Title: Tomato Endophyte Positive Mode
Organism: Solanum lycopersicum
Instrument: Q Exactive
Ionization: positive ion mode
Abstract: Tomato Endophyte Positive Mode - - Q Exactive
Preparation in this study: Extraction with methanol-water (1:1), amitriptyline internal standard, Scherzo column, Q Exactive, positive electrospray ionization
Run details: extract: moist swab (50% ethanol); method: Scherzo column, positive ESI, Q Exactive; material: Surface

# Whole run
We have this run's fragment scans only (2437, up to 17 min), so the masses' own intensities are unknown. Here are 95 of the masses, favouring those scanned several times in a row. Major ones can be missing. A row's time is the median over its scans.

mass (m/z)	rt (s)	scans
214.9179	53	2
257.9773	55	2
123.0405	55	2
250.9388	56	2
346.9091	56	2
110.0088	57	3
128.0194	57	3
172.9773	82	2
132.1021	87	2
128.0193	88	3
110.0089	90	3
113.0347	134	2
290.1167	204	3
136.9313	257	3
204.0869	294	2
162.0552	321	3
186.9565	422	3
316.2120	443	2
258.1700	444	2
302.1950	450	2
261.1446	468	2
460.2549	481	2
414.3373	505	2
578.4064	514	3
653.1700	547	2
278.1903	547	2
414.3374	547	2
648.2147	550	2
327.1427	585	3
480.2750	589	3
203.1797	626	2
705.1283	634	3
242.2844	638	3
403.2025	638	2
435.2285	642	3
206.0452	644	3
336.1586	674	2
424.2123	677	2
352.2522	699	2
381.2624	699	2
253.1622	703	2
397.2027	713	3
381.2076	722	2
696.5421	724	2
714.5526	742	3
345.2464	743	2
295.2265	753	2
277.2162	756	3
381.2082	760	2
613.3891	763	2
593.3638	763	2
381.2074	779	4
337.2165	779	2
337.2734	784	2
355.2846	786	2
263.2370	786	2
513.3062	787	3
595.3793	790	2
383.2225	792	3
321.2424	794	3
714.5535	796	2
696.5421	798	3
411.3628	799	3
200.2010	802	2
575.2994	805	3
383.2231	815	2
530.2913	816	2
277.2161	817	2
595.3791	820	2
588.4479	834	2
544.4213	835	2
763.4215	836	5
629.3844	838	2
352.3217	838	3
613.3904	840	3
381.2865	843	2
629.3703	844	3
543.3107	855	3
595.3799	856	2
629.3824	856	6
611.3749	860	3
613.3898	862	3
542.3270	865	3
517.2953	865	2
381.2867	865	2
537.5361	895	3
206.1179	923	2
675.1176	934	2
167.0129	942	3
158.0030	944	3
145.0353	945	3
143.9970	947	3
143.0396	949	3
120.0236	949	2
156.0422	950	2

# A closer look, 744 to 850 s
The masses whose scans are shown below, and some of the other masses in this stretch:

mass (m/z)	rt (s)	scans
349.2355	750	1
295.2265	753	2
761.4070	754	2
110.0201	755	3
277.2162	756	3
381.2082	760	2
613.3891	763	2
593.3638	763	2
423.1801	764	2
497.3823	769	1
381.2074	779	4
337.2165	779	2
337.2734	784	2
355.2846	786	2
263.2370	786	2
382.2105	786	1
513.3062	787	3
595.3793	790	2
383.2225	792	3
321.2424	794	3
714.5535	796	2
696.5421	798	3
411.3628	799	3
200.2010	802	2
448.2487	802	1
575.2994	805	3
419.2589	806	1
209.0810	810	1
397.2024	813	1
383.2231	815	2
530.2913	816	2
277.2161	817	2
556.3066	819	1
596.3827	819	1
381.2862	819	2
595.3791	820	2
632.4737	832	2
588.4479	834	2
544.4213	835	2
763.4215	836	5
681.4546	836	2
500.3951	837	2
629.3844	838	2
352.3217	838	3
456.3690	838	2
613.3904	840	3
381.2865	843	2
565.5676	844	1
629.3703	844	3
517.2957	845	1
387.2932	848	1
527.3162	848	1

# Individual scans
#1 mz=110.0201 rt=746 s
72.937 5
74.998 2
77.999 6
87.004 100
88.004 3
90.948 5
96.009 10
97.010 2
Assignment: Likely inorganic or metal-containing ion. (p = 0.92)

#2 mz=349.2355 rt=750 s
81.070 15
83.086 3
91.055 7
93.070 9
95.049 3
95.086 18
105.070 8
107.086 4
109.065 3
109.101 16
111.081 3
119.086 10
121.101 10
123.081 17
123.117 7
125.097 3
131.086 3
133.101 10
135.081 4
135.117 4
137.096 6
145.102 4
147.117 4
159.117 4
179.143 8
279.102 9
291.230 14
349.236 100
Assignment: Tentative composition C19H34NaO4+. (p = 0.54).
Assigned peaks:
- 349.236 C19H34NaO4+ precursor
- 291.230 C17H32NaO2+ (C2H2O2 lost)
- 179.143 C12H19O+
- 159.117 C12H15+
- 147.117 C11H15+
- 145.102 C11H13+
- 137.096 C9H13O+
- 135.117 C10H15+
- 135.081 C9H11O+
- 133.101 C10H13+
- 131.086 C10H11+
- 125.097 C8H13O+
- 123.117 C9H15+
- 123.081 C8H11O+
- 121.101 C9H13+
- 119.086 C9H11+
- 111.081 C7H11O+
- 109.101 C8H13+
- 109.065 C7H9O+
- 107.086 C8H11+
- 105.070 C8H9+
- 95.086 C7H11+
- 95.049 C6H7O+
- 93.070 C7H9+
- 91.055 C7H7+
- 83.086 C6H11+
- 81.070 C6H9+

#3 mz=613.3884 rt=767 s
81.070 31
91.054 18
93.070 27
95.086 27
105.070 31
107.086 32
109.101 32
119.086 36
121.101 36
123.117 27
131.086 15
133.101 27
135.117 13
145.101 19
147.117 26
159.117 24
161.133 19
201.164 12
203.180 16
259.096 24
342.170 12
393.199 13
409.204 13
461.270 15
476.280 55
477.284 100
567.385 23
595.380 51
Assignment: Tentative composition C40H53O5+. (p = 0.70).
Assigned peaks:
- 595.380 C40H51O4+ (H2O lost)
- 567.385 C39H51O3+ (CH2O2 lost)
- 461.270 C30H37O4+
- 409.204 C25H29O5+
- 259.096 C15H15O4+
- 203.180 C15H23+
- 201.164 C15H21+
- 161.133 C12H17+
- 159.117 C12H15+
- 147.117 C11H15+
- 145.101 C11H13+
- 135.117 C10H15+
- 133.101 C10H13+
- 131.086 C10H11+
- 123.117 C9H15+
- 121.101 C9H13+
- 119.086 C9H11+
- 109.101 C8H13+
- 107.086 C8H11+
- 105.070 C8H9+
- 95.086 C7H11+
- 93.070 C7H9+
- 91.054 C7H7+
- 81.070 C6H9+

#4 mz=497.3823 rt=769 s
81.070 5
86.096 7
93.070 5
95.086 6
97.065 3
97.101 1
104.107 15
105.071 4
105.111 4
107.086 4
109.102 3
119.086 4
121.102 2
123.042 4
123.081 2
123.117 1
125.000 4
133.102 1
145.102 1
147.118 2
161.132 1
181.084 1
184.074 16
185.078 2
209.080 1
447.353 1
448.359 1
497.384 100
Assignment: By mass alone: 161.132 C12H17+, 147.118 C11H15+, 145.102 C11H13+, 133.102 C10H13+, 123.117 C9H15+, 123.081 C8H11O+, 121.102 C9H13+, 119.086 C9H11+, 109.102 C8H13+, 107.086 C8H11+, 105.071 C8H9+, 104.107 C5H14NO+, 97.101 C7H13+, 97.065 C6H9O+, 95.086 C7H11+, 93.070 C7H9+, 86.096 C5H12N+, 81.070 C6H9+. Possible markers: 104.107 (choline).

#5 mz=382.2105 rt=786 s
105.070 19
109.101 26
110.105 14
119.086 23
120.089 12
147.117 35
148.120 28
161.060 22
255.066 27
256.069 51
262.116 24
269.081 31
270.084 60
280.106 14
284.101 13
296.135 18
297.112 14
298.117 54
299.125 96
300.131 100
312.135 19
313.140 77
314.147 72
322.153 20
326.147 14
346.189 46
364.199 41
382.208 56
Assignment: Losses from the precursor: H2O to 364.199, 2 H2O to 346.189, C4H8 to 326.147. By mass alone: 147.117 C11H15+, 119.086 C9H11+, 109.101 C8H13+, 105.070 C8H9+.

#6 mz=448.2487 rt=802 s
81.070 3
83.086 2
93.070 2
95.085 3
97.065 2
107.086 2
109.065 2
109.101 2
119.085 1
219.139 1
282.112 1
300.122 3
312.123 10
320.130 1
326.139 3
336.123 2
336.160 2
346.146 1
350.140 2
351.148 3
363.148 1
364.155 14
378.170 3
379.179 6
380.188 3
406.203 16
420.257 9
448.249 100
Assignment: Losses from the precursor: C3H6 to 406.203, C5H8 to 380.188. Tentative formulas, best first: C28H34NO4+ 0.84. The first would be C28H33NO4 as [M+H]+. Assuming C28H34NO4+: peaks explained: 406.203 C25H28NO4+, 380.188 C23H26NO4+, 378.170 C23H24NO4+, 364.155 C22H22NO4+, 350.140 C21H20NO4+, 346.146 C22H20NO3+, 336.160 C21H22NO3+, 336.123 C20H18NO4+, 326.139 C19H20NO4+, 320.130 C20H18NO3+, 312.123 C18H18NO4+, 300.122 C17H18NO4+, 282.112 C17H16NO3+, 219.139 C14H19O2+, 119.085 C9H11+, 109.101 C8H13+, 109.065 C7H9O+, 107.086 C8H11+, 97.065 C6H9O+, 95.085 C7H11+, 93.070 C7H9+, 83.086 C6H11+, 81.070 C6H9+.

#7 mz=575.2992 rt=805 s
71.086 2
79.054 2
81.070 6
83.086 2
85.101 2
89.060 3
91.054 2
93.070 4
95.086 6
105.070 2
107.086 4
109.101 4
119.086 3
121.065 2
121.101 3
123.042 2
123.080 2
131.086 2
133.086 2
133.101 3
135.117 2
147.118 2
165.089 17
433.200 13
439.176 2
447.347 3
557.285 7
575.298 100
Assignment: By mass alone: 147.118 C11H15+, 135.117 C10H15+, 133.101 C10H13+, 133.086 C6H13O3+, 131.086 C10H11+, 121.101 C9H13+, 119.086 C9H11+, 109.101 C8H13+, 107.086 C8H11+, 105.070 C8H9+, 95.086 C7H11+, 93.070 C7H9+, 91.054 C7H7+, 89.060 C4H9O2+, 85.101 C6H13+, 83.086 C6H11+, 81.070 C6H9+, 79.054 C6H7+, 71.086 C5H11+. Possible markers: 89.060 (polyethylene glycol unit).

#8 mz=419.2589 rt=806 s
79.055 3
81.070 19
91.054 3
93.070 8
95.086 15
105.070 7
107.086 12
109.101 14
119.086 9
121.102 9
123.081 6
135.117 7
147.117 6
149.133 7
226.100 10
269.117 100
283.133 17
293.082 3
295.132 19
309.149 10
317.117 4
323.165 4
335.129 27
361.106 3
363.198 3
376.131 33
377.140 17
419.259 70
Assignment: By mass alone: 149.133 C11H17+, 147.117 C11H15+, 135.117 C10H15+, 123.081 C8H11O+, 121.102 C9H13+, 119.086 C9H11+, 109.101 C8H13+, 107.086 C8H11+, 105.070 C8H9+, 95.086 C7H11+, 93.070 C7H9+, 81.070 C6H9+.

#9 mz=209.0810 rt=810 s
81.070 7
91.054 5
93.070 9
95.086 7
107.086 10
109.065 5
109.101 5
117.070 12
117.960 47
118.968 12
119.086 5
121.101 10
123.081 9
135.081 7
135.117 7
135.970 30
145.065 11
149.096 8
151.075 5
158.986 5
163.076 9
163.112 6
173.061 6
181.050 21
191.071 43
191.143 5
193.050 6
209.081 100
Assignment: Composition C11H13O4+; not identified further. (p = 0.95).
Assigned peaks:
- 209.081 C11H13O4+ precursor
- 193.050 C10H9O4+ (CH4 lost)
- 191.071 C11H11O3+ (H2O lost)
- 181.050 C9H9O4+ (C2H4 lost)
- 173.061 C11H9O2+ (2 H2O lost)
- 163.076 C10H11O2+ (CH2O2 lost)
- 151.075 C9H11O2+ (C2H2O2 lost)
- 145.065 C10H9O+ (CH2O2 + H2O lost)
- 135.081 C9H11O+ (C2H2O3 lost)
- 123.081 C8H11O+ (C3H2O3 lost)
- 121.101 C9H13+ (C2O4 lost)
- 119.086 C9H11+ (C2H2O4 lost)
- 117.070 C9H9+ (C2H4O4 lost)
- 109.101 C8H13+ (C3O4 lost)
- 109.065 C7H9O+
- 107.086 C8H11+
- 95.086 C7H11+
- 93.070 C7H9+
- 91.054 C7H7+
- 81.070 C6H9+

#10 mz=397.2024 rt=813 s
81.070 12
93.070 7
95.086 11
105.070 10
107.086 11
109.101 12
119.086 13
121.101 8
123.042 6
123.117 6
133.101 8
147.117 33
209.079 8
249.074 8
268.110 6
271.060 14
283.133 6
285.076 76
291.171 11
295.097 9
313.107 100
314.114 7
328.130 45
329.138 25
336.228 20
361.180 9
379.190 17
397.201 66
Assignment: Tentative formulas, best first: C24H29O5+ 0.86. Assuming C24H29O5+: peaks explained: 379.190 C24H27O4+, 361.180 C24H25O3+, 329.138 C19H21O5+, 313.107 C18H17O5+, 295.097 C18H15O4+, 285.076 C16H13O5+, 283.133 C18H19O3+, 271.060 C15H11O5+, 147.117 C11H15+, 133.101 C10H13+, 123.117 C9H15+, 121.101 C9H13+, 119.086 C9H11+, 109.101 C8H13+, 107.086 C8H11+, 105.070 C8H9+, 95.086 C7H11+, 93.070 C7H9+, 81.070 C6H9+.

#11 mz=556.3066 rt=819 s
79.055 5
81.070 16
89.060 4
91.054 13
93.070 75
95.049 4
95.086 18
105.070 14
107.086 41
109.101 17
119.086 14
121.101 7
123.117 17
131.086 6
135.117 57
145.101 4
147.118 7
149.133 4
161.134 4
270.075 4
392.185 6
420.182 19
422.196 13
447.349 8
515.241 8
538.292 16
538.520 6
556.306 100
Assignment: Tentative formulas, best first: C35H42NO5+ 0.72. Assuming C35H42NO5+: fragments: 422.196 C25H28NO5+, 420.182 C25H26NO5+, 392.185 C24H26NO4+, 270.075 C15H12NO4+, 161.134 C12H17+, 149.133 C11H17+, 147.118 C11H15+, 145.101 C11H13+, 135.117 C10H15+, 131.086 C10H11+, 123.117 C9H15+, 121.101 C9H13+, 119.086 C9H11+, 109.101 C8H13+, 107.086 C8H11+, 105.070 C8H9+, 95.086 C7H11+, 95.049 C6H7O+, 93.070 C7H9+, 91.054 C7H7+, 81.070 C6H9+, 79.055 C6H7+.

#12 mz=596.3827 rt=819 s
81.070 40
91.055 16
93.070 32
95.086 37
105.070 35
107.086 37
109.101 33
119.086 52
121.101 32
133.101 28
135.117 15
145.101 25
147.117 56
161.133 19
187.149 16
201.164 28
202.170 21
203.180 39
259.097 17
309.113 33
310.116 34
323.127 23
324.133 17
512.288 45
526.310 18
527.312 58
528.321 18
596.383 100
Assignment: Losses from the precursor: C5H8 to 528.321. By mass alone: 161.133 C12H17+, 147.117 C11H15+, 145.101 C11H13+, 135.117 C10H15+, 133.101 C10H13+, 121.101 C9H13+, 119.086 C9H11+, 109.101 C8H13+, 107.086 C8H11+, 105.070 C8H9+, 95.086 C7H11+, 93.070 C7H9+, 91.055 C7H7+, 81.070 C6H9+. Possible markers: 91.055 (benzyl or tropylium). Tentative formulas, best first: C32H54NO9+ 0.12.

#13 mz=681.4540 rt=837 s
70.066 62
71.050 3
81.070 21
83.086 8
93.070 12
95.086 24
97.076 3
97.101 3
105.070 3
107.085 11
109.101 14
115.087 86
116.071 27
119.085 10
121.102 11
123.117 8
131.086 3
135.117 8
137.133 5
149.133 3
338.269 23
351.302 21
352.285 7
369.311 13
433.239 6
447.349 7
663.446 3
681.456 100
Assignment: By mass alone: 137.133 C10H17+, 135.117 C10H15+, 123.117 C9H15+, 121.102 C9H13+, 119.085 C9H11+, 116.071 C5H10NO2+, 115.087 C5H11N2O+, 109.101 C8H13+, 107.085 C8H11+, 95.086 C7H11+, 93.070 C7H9+, 83.086 C6H11+, 81.070 C6H9+, 70.066 C4H8N+. Possible markers: 70.066 (proline immonium). Tentative formulas, best first: C33H65N2O12+ 0.28; C34H61N6O8+ 0.09.

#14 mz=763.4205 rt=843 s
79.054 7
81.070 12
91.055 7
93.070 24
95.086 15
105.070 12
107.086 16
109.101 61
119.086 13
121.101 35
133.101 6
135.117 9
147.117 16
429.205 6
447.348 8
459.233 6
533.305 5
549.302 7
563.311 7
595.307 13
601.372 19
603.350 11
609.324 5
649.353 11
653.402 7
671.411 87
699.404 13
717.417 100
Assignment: Losses from the precursor: CH2O2 to 717.417, CH2O2 + H2O to 699.404. By mass alone: 147.117 C11H15+, 135.117 C10H15+, 133.101 C10H13+, 121.101 C9H13+, 119.086 C9H11+, 109.101 C8H13+, 107.086 C8H11+, 105.070 C8H9+, 95.086 C7H11+, 93.070 C7H9+, 91.055 C7H7+, 81.070 C6H9+, 79.054 C6H7+.

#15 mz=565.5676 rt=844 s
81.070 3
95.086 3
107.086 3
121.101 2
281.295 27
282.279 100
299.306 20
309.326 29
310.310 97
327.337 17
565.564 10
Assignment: [M+H]+ of C36H72N2O2; probably N-[2-(hexadecanoylamino)ethyl]octadecanamide, CCCCCCCCCCCCCCCCCC(=O)NCCNC(=O)CCCCCCCCCCCCCCC or a near isomer. (p = 0.73). Class: Fatty Acyls.
Assigned peaks:
- 565.564 C36H73N2O2+ precursor
- 327.337 C20H43N2O+
- 310.310 C20H40NO+
- 309.326 C20H41N2+
- 299.306 C18H39N2O+
- 282.279 C18H36NO+
- 281.295 C18H37N2+

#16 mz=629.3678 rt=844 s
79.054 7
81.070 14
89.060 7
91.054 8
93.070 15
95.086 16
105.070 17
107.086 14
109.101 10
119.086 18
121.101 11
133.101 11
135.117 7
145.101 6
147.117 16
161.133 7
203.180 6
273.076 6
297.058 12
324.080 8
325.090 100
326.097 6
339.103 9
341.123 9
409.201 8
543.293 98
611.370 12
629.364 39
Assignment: By mass alone: 161.133 C12H17+, 147.117 C11H15+, 145.101 C11H13+, 135.117 C10H15+, 133.101 C10H13+, 121.101 C9H13+, 119.086 C9H11+, 109.101 C8H13+, 107.086 C8H11+, 105.070 C8H9+, 95.086 C7H11+, 93.070 C7H9+, 91.054 C7H7+, 89.060 C4H9O2+, 81.070 C6H9+, 79.054 C6H7+. Tentative formulas, best first: C29H58O12P+ 0.25; C34H54NaO9+ 0.09.

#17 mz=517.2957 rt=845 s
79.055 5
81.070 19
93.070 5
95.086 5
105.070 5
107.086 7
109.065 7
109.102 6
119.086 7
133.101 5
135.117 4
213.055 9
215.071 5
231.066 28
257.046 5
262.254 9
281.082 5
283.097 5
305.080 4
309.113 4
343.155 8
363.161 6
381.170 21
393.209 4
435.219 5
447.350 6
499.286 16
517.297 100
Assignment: Tentative composition C33H41O5+. (p = 0.59).
Assigned peaks:
- 517.297 C33H41O5+ precursor
- 499.286 C33H39O4+ (H2O lost)
- 435.219 C27H31O5+ (C6H10 lost)
- 381.170 C23H25O5+
- 363.161 C23H23O4+
- 343.155 C20H23O5+
- 309.113 C19H17O4+
- 305.080 C19H13O4+
- 283.097 C17H15O4+
- 281.082 C17H13O4+
- 257.046 C14H9O5+
- 231.066 C13H11O4+
- 215.071 C13H11O3+
- 213.055 C13H9O3+
- 135.117 C10H15+
- 133.101 C10H13+
- 119.086 C9H11+
- 109.102 C8H13+
- 109.065 C7H9O+
- 107.086 C8H11+
- 105.070 C8H9+
- 95.086 C7H11+
- 93.070 C7H9+
- 81.070 C6H9+
- 79.055 C6H7+

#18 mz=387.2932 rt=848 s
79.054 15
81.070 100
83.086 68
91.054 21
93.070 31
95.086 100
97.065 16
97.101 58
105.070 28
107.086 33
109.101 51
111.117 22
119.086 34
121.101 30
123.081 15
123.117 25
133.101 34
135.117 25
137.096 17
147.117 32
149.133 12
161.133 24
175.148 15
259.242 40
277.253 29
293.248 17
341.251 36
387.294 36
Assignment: Losses from the precursor: C2H6O to 341.251. By mass alone: 161.133 C12H17+, 149.133 C11H17+, 147.117 C11H15+, 135.117 C10H15+, 133.101 C10H13+, 123.117 C9H15+, 123.081 C8H11O+, 121.101 C9H13+, 119.086 C9H11+, 111.117 C8H15+, 109.101 C8H13+, 107.086 C8H11+, 105.070 C8H9+, 97.101 C7H13+, 97.065 C6H9O+, 95.086 C7H11+, 93.070 C7H9+, 91.054 C7H7+, 83.086 C6H11+, 81.070 C6H9+, 79.054 C6H7+. Possible markers: 91.054 (benzyl or tropylium). Tentative formulas, best first: C22H43O3S+ 0.39.

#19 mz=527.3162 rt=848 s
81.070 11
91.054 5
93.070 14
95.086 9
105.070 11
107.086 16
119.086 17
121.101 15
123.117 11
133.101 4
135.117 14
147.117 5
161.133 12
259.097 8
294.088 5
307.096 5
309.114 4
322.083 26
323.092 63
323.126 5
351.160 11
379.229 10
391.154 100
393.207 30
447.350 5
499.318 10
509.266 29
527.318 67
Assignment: By mass alone: 161.133 C12H17+, 135.117 C10H15+, 123.117 C9H15+, 121.101 C9H13+, 119.086 C9H11+, 107.086 C8H11+, 105.070 C8H9+, 95.086 C7H11+, 93.070 C7H9+, 81.070 C6H9+.

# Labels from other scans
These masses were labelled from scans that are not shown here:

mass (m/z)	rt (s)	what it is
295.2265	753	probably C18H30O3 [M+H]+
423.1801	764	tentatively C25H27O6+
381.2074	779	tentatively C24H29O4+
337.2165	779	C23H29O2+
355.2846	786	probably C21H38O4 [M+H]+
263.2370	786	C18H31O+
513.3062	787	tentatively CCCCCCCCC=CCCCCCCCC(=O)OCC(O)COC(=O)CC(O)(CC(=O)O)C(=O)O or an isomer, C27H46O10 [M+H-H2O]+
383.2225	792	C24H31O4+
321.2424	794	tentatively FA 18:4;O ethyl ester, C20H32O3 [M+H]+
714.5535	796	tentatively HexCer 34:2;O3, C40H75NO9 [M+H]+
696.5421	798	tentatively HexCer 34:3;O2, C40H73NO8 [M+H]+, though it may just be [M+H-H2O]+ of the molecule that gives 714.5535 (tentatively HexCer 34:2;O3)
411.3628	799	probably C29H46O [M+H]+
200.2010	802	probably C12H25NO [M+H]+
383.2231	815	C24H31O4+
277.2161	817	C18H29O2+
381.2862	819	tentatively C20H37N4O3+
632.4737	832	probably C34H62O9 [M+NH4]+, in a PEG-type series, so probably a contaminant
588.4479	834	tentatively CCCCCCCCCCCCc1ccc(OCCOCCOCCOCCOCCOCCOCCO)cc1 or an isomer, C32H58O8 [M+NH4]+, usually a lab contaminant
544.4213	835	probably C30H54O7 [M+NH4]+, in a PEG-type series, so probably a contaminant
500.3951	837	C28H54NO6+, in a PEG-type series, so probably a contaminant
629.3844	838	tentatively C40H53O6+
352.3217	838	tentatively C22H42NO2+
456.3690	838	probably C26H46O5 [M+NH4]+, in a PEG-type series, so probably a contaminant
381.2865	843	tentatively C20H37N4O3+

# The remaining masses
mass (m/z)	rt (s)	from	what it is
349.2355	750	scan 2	tentatively C19H34NaO4+
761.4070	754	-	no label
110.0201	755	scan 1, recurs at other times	probably an inorganic or metal-containing ion (perhaps background, or a peak's tail)
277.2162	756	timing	probably [M+H-H2O]+ of the molecule that gives 295.2265 (C18H30O3)
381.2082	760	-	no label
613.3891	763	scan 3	tentatively C40H53O5+
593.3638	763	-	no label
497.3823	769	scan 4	no label
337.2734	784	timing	probably [M+H-H2O]+ of the molecule that gives 355.2846 (C21H38O4)
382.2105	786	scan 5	no label
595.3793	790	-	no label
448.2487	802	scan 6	no label
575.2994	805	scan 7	no label
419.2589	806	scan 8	no label
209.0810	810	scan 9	C11H13O4+
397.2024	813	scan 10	no label
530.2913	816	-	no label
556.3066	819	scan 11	no label
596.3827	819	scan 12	no label
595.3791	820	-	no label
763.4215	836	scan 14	no label
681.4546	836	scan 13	no label
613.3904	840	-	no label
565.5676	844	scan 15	likely N-[2-(hexadecanoylamino)ethyl]octadecanamide or an isomer, C36H72N2O2 [M+H]+, usually a lab contaminant
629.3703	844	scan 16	no label
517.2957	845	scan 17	tentatively C33H41O5+
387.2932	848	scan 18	no label
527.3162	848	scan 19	no label

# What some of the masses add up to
- At 753 s, 2 masses probably come from one molecule, C18H30O3: 295.2265 [M+H]+ and 277.2162 [M+H-H2O]+.
- At 786 s, 2 masses probably come from one molecule, C21H38O4: 355.2846 [M+H]+ and 337.2734 [M+H-H2O]+.